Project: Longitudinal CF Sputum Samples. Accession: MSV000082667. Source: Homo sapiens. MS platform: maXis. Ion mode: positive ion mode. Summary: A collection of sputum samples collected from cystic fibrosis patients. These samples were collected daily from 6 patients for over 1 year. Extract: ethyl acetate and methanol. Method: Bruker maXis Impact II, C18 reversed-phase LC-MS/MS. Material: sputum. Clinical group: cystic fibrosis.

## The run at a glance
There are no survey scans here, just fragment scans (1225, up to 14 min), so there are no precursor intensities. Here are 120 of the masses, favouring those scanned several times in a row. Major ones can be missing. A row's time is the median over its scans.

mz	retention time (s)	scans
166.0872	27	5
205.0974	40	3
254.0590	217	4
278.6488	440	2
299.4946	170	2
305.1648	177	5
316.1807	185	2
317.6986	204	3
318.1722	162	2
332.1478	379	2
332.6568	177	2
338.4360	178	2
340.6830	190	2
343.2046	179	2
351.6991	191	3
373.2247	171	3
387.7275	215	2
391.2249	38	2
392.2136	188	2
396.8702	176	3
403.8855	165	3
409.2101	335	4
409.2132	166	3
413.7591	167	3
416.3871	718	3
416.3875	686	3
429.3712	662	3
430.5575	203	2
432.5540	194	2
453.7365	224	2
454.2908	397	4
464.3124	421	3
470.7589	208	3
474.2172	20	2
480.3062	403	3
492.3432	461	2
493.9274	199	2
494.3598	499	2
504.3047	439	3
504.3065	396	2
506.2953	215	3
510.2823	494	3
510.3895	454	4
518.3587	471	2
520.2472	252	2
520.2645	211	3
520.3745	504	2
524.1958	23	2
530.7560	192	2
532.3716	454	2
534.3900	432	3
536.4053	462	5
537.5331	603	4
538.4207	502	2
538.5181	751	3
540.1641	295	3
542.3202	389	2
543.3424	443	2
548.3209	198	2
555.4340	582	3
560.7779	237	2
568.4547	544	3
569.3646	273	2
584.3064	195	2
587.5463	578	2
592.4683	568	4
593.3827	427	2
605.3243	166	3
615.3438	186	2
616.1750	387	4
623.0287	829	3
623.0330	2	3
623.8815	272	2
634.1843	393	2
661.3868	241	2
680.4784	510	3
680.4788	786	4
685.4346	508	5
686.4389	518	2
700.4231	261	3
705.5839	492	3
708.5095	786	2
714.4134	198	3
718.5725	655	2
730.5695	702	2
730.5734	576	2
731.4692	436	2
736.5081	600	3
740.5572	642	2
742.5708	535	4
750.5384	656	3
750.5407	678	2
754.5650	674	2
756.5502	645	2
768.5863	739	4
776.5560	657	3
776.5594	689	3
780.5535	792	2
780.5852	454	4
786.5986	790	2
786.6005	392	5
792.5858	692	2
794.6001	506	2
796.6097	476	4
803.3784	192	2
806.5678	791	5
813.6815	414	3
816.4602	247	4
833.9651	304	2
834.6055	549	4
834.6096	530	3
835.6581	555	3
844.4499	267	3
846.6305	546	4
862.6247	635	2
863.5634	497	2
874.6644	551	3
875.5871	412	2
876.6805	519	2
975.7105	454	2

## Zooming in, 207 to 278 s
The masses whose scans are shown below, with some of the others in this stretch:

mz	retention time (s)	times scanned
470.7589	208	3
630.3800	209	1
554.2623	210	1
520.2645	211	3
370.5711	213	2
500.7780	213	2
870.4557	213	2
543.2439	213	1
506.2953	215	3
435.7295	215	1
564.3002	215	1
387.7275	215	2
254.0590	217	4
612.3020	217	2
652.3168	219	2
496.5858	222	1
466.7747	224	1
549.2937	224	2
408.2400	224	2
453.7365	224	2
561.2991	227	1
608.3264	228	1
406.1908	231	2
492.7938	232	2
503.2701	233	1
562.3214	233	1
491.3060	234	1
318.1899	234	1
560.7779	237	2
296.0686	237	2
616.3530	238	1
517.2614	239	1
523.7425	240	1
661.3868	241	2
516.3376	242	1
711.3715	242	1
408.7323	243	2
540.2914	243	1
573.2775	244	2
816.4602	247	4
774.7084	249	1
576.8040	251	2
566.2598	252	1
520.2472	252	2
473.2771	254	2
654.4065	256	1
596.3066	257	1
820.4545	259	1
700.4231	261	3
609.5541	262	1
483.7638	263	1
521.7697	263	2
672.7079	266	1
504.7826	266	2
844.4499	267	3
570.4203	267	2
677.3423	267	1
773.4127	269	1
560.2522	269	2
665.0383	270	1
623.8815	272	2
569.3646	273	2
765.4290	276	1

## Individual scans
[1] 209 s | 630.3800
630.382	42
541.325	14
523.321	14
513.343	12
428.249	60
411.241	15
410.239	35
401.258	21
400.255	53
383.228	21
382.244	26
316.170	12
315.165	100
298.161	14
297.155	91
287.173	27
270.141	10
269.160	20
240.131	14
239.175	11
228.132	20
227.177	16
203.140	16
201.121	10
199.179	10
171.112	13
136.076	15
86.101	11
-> Ion C28H52N7O9+, likely [M+H]+ of C28H51N7O9; structure open.
Peak assignments: m/z 136.076 C8H10NO+; m/z 171.112 C8H15N2O2+; m/z 203.140 C9H19N2O3+; m/z 227.177 C12H23N2O2+; m/z 228.132 C5H18N5O5+; m/z 239.175 C13H23N2O2+; m/z 240.131 C6H18N5O5+; m/z 270.141 C7H20N5O6+; m/z 541.325 C26H45N4O8+ (C2H7N3O lost); m/z 630.382 C28H52N7O9+ (precursor)

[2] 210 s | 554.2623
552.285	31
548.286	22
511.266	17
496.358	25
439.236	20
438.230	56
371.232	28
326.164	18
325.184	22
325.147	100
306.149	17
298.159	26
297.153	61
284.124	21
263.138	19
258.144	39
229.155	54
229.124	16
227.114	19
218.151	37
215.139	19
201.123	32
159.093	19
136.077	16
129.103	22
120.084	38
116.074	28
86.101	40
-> Low-mass fragments fit 129.103 C6H13N2O+. Formula: undetermined. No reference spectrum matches.

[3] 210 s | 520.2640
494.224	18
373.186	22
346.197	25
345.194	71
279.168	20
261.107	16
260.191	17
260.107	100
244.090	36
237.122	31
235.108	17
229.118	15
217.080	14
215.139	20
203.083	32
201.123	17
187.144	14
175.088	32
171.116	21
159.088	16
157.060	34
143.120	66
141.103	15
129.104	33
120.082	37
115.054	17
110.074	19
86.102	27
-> Low-mass fragments fit 141.103 C7H13N2O+, 115.054 C9H7+. Formula: undetermined. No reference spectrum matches.

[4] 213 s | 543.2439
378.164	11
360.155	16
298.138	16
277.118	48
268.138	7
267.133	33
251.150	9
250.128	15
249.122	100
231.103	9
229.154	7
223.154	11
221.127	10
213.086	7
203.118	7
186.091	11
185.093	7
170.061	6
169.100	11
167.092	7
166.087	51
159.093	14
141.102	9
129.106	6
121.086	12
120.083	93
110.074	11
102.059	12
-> Ion C27H35N4O8+, likely [M+H]+ of C27H34N4O8; structure open.
Peak assignments: m/z 141.102 C7H13N2O+; m/z 159.093 C10H11N2+; m/z 166.087 C9H12NO2+; m/z 170.061 C11H8NO+; m/z 185.093 C8H13N2O3+; m/z 186.091 C12H12NO+; m/z 203.118 C12H15N2O+; m/z 223.154 C10H23O5+; m/z 229.154 C11H21N2O3+; m/z 231.103 C14H15O3+; m/z 267.133 C13H19N2O4+; m/z 277.118 C14H17N2O4+; m/z 298.138 C13H20N3O5+; m/z 360.155 C18H22N3O5+
Candidates for C27H34N4O8 [M+H]+, with the chance of each: CC(O)C(NC(=O)C(CCC(=O)O)NC(=O)C(N)Cc1ccccc1)C(=O)NC(Cc1ccccc1)C(=O)O (in silico): 0.16; not listed: 0.84

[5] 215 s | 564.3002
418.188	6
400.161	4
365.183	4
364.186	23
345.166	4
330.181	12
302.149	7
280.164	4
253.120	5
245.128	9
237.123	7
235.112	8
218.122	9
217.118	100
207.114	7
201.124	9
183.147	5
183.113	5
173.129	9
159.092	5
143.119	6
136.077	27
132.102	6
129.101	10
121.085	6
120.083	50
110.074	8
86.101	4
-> Ion C27H42N5O8+, likely [M+H]+ of C27H41N5O8; structure open. Class: Polypeptides.
Peak assignments: m/z 132.102 C6H14NO2+; m/z 143.119 C7H15N2O+; m/z 159.092 C10H11N2+; m/z 173.129 C8H17N2O2+; m/z 183.113 C9H15N2O2+; m/z 201.124 C9H17N2O3+; m/z 207.114 C11H15N2O2+; m/z 217.118 C9H17N2O4+; m/z 235.112 C17H15O+; m/z 237.123 C12H17N2O3+; m/z 245.128 C14H17N2O2+; m/z 253.120 C12H17N2O4+; m/z 302.149 C16H20N3O3+; m/z 330.181 C18H24N3O3+; m/z 345.166 C15H25N2O7+; m/z 364.186 C18H26N3O5+; m/z 365.183 C17H25N4O5+; m/z 418.188 C22H28NO7+

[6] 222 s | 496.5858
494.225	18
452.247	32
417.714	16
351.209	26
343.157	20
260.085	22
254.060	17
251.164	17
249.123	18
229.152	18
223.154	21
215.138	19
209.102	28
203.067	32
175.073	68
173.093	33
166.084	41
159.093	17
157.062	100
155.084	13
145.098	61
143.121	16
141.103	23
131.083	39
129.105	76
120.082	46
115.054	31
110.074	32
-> Low-mass fragments fit 141.103 C7H13N2O+, 120.082 C8H10N+, 115.054 C9H7+. Commonly read as 120.082 (phenylalanine immonium), though other structures fit. Formula: undetermined. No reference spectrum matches.

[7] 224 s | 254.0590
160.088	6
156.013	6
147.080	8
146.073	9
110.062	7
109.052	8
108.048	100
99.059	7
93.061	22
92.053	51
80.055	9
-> Ion formula C10H12N3O3S+; adduct and structure open.

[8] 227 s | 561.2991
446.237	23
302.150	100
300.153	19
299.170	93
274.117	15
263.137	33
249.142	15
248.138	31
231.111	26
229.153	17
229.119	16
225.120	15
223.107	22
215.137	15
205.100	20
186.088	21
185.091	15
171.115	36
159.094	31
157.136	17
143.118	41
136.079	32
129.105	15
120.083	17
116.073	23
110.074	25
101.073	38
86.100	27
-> Formula: undetermined. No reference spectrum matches.

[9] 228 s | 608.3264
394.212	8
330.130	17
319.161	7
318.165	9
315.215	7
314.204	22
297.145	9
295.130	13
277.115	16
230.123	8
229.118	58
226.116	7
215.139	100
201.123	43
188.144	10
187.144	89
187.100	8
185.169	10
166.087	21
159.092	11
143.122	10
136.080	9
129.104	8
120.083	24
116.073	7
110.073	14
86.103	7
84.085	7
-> Ion C29H46N5O9+, likely [M+H]+ of C29H45N5O9; structure open. Class: Carboxylic acids and derivatives.
Peak assignments: m/z 159.092 C10H11N2+; m/z 166.087 C9H12NO2+; m/z 187.144 C9H19N2O2+; m/z 201.123 C9H17N2O3+; m/z 215.139 C10H19N2O3+; m/z 226.116 C5H16N5O5+; m/z 229.118 C10H17N2O4+; m/z 277.115 C9H17N4O6+; m/z 295.130 C14H19N2O5+; m/z 297.145 C14H21N2O5+; m/z 314.204 C10H28N5O6+; m/z 318.165 C13H24N3O6+; m/z 319.161 C12H23N4O6+
Candidates for C29H45N5O9 [M+H]+, with the chance of each: CCC(C)C(NC(=O)C(N)C(C)O)C(=O)NC(C(=O)NC(CCC(=O)O)C(=O)NC(Cc1ccccc1)C(=O)O)C(C)C (in silico): 0.09; CC(C)CC(NC(=O)C(N)C(C)O)C(=O)NC(C(=O)NC(CCC(=O)O)C(=O)NC(Cc1ccccc1)C(=O)O)C(C)C (in silico): 0.03; not listed: 0.88

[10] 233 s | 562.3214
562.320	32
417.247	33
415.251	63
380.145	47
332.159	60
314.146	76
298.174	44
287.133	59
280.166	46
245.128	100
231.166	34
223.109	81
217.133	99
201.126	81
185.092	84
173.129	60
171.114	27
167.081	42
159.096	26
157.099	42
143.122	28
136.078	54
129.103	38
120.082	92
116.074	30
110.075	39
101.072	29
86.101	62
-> Ion C28H44N5O7+, likely [M+H]+ of C28H43N5O7; structure open.
Peak assignments: m/z 101.072 C4H9N2O+; m/z 120.082 C8H10N+; m/z 129.103 C6H13N2O+; m/z 167.081 C8H11N2O2+; m/z 171.114 C8H15N2O2+; m/z 173.129 C8H17N2O2+; m/z 185.092 C8H13N2O3+; m/z 201.126 C12H15N3+•; m/z 223.109 C11H15N2O3+; m/z 280.166 C14H22N3O3+; m/z 287.133 C20H17NO+•; m/z 314.146 C12H20N5O5+; m/z 332.159 C17H22N3O4+; m/z 380.145 C17H22N3O7+; m/z 415.251 C26H31N4O+; m/z 417.247 C19H35N3O7+•; m/z 562.320 C28H44N5O7+ (precursor)
Candidates for C28H43N5O7 [M+H]+, with the chance of each: CCC(C)C(NC(=O)C(CO)NC(=O)C1CCCN1C(=O)C(N)Cc1ccccc1)C(=O)NC(C(=O)O)C(C)C (in silico): 0.07; CC(C)CC(NC(=O)C(CO)NC(=O)C1CCCN1C(=O)C(N)Cc1ccccc1)C(=O)NC(C(=O)O)C(C)C (in silico): 0.05; not listed: 0.88

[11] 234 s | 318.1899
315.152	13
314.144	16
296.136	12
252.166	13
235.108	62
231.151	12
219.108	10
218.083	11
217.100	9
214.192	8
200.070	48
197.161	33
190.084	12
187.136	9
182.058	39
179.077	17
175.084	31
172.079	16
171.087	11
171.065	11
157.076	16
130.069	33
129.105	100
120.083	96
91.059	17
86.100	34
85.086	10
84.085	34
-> Low-mass fragments fit 171.087 C6H11N4O2+. Formula: undetermined. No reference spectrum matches.

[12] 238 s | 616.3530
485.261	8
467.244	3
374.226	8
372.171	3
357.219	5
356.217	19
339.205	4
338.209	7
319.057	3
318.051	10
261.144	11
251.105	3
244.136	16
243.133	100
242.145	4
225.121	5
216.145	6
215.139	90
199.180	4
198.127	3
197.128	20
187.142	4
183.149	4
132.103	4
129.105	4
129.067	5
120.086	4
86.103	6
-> Ion C28H50N5O10+, likely [M+H]+ of C28H49N5O10; structure open.
Peak assignments: m/z 129.067 C5H9N2O2+; m/z 183.149 C10H19N2O+; m/z 215.139 C10H19N2O3+; m/z 225.121 C6H17N4O5+; m/z 261.144 C11H21N2O5+; m/z 338.209 C17H28N3O4+; m/z 356.217 C17H30N3O5+; m/z 374.226 C12H32N5O8+; m/z 485.261 C22H37N4O8+

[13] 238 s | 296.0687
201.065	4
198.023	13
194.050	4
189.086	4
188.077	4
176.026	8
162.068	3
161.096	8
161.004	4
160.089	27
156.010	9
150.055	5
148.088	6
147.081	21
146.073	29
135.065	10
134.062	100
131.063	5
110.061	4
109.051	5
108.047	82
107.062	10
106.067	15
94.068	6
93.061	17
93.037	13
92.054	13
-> Best structure, with high confidence: Acetyl-sulfamethoxazole, CC(=O)Nc1ccc(S(=O)(=O)Nc2cc(C)on2)cc1 (C12H13N3O4S, [M+H]+).

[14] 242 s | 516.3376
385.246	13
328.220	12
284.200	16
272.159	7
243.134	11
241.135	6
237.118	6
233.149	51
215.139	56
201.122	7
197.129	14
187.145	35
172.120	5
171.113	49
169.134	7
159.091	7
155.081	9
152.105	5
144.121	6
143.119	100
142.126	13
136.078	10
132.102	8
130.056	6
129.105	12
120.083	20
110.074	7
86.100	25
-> Ion C24H46N5O7+, likely [M+H]+ of C24H45N5O7; structure open. Class: Carboxylic acids and derivatives.
Peak assignments: m/z 132.102 C6H14NO2+; m/z 143.119 C7H15N2O+; m/z 169.134 C9H17N2O+; m/z 171.113 C8H15N2O2+; m/z 172.120 C6H14N5O+; m/z 187.145 C9H19N2O2+; m/z 197.129 C10H17N2O2+; m/z 215.139 C10H19N2O3+; m/z 233.149 C10H21N2O4+; m/z 241.135 C15H17N2O+; m/z 243.134 C11H19N2O4+; m/z 272.159 C12H22N3O4+; m/z 328.220 C11H30N5O6+; m/z 385.246 C18H33N4O5+

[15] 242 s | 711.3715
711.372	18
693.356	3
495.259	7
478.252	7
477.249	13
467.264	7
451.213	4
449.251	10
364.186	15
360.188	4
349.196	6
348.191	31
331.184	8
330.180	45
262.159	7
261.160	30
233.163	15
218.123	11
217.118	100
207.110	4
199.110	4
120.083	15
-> Ion C36H51N6O9+, likely [M+H]+ of C36H50N6O9; structure open. Class: Polypeptides.
Peak assignments: m/z 217.118 C9H17N2O4+; m/z 261.160 C15H21N2O2+; m/z 262.159 C19H20N+; m/z 360.188 C14H26N5O6+; m/z 478.252 C19H36N5O9+; m/z 711.372 C36H51N6O9+ (precursor)

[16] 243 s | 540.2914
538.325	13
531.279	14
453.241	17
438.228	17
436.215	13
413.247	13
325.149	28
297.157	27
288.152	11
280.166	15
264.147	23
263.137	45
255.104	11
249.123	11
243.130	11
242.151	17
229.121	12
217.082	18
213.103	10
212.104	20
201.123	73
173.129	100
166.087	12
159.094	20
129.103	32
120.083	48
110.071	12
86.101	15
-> Low-mass fragments fit 129.103 C6H13N2O+. Formula: undetermined. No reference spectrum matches.

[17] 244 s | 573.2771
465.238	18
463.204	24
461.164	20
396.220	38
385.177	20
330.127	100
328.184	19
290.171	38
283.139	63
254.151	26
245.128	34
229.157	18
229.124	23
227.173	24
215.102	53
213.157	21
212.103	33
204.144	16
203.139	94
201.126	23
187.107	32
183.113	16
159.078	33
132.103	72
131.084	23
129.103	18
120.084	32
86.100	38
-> Low-mass fragments fit 132.103 C6H14NO2+, 129.103 C6H13N2O+. Formula: undetermined. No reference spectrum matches.

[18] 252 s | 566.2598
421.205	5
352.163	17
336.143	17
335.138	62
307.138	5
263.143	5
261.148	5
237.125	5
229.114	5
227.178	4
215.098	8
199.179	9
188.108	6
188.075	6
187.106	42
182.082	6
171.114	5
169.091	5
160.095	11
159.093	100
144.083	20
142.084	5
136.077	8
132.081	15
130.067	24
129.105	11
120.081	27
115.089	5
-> Ion C29H36N5O7+, likely [M+H]+ of C29H35N5O7; structure open. Class: Polypeptides.
Peak assignments: m/z 120.081 C8H10N+; m/z 132.081 C9H10N+; m/z 159.093 C10H11N2+; m/z 171.114 C8H15N2O2+; m/z 182.082 C9H12NO3+; m/z 215.098 C4H15N4O6+; m/z 229.114 C5H17N4O6+; m/z 237.125 C12H17N2O3+; m/z 263.143 C19H19O+; m/z 352.163 C15H22N5O5+; m/z 421.205 C27H25N4O+
Candidates for C29H35N5O7 [M+H]+, with the chance of each: CC(C)C(NC(=O)C(N)CC(=O)O)C(=O)NC(Cc1c[nH]c2ccccc12)C(=O)NC(Cc1ccccc1)C(=O)O (in silico): 0.13; CC(C)C(N)C(=O)NC(CC(=O)O)C(=O)NC(Cc1c[nH]c2ccccc12)C(=O)NC(Cc1ccccc1)C(=O)O (in silico): 0.05; not listed: 0.82

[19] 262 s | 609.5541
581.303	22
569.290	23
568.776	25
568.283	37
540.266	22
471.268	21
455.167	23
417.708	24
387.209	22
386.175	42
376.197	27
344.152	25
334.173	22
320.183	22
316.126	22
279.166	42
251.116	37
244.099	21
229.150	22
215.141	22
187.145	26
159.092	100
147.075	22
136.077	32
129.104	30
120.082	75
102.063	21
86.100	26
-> Low-mass fragments fit 159.092 C10H11N2+, 120.082 C8H10N+. Commonly read as 159.092 (tryptophan immonium), 120.082 (phenylalanine immonium), though other structures fit. Formula: undetermined. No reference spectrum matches.

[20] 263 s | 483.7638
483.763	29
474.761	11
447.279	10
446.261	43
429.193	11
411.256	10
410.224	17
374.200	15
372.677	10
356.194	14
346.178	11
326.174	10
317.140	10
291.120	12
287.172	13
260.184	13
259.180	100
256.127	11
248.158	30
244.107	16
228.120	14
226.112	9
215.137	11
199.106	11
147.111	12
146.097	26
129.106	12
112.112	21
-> Low-mass fragments fit 146.097 C10H12N+, 112.112 C7H14N+. Formula: undetermined. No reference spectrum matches.

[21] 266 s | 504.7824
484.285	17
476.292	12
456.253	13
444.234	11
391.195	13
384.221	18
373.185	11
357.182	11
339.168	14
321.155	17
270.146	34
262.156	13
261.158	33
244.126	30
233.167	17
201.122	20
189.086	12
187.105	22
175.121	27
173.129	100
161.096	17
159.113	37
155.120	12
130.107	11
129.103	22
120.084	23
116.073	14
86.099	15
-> Low-mass fragments fit 129.103 C6H13N2O+. Formula: undetermined. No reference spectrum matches.

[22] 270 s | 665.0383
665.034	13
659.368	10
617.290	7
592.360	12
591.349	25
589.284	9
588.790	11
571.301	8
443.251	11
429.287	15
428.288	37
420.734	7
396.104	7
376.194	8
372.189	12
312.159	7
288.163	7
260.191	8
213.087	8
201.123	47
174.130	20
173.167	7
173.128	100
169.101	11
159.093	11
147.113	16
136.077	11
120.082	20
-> Low-mass fragments fit 169.101 C13H13+, 147.113 C6H15N2O2+. Formula: undetermined. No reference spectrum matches.

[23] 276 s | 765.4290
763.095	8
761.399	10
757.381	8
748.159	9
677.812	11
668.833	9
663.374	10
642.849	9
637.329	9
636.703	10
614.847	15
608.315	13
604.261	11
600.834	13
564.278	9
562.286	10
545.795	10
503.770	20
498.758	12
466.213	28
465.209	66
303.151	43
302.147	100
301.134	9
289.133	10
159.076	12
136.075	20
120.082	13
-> Low-mass fragments fit 159.076 C6H11N2O3+, 120.082 C8H10N+. Formula: undetermined. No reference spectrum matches.

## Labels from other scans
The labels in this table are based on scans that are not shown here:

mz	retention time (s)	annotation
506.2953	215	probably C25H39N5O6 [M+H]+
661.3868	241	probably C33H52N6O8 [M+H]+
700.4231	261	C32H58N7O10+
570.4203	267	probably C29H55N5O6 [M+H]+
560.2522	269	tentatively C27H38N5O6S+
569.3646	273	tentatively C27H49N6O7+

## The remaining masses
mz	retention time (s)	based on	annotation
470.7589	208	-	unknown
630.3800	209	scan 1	probably C28H51N7O9 [M+H]+
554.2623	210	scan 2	unknown
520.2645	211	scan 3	unknown
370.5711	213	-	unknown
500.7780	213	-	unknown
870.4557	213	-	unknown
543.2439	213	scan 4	probably C27H34N4O8 [M+H]+
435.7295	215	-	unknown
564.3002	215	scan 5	probably C27H41N5O8 [M+H]+
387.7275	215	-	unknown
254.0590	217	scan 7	probably C10H12N3O3S+
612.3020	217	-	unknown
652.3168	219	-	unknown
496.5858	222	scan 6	unknown
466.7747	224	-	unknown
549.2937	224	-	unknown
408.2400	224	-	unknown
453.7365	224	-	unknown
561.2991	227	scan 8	unknown
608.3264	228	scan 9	probably C29H45N5O9 [M+H]+
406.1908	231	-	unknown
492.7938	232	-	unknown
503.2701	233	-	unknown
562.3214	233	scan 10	probably C28H43N5O7 [M+H]+
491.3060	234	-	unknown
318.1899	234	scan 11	unknown
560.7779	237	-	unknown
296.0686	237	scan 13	likely Acetyl-sulfamethoxazole, C12H13N3O4S [M+H]+
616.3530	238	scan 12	probably C28H49N5O10 [M+H]+
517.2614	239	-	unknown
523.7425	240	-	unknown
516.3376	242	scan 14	probably C24H45N5O7 [M+H]+
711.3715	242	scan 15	probably C36H50N6O9 [M+H]+
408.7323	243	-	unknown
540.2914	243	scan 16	unknown
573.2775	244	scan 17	unknown
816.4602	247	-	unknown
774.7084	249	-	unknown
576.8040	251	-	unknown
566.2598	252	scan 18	probably C29H35N5O7 [M+H]+
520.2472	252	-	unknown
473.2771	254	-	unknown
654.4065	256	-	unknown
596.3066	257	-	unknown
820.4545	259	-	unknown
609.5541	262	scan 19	unknown
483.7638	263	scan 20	unknown
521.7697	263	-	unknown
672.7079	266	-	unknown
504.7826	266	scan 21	unknown
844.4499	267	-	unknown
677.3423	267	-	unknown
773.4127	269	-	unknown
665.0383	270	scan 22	unknown
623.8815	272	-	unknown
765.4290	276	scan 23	unknown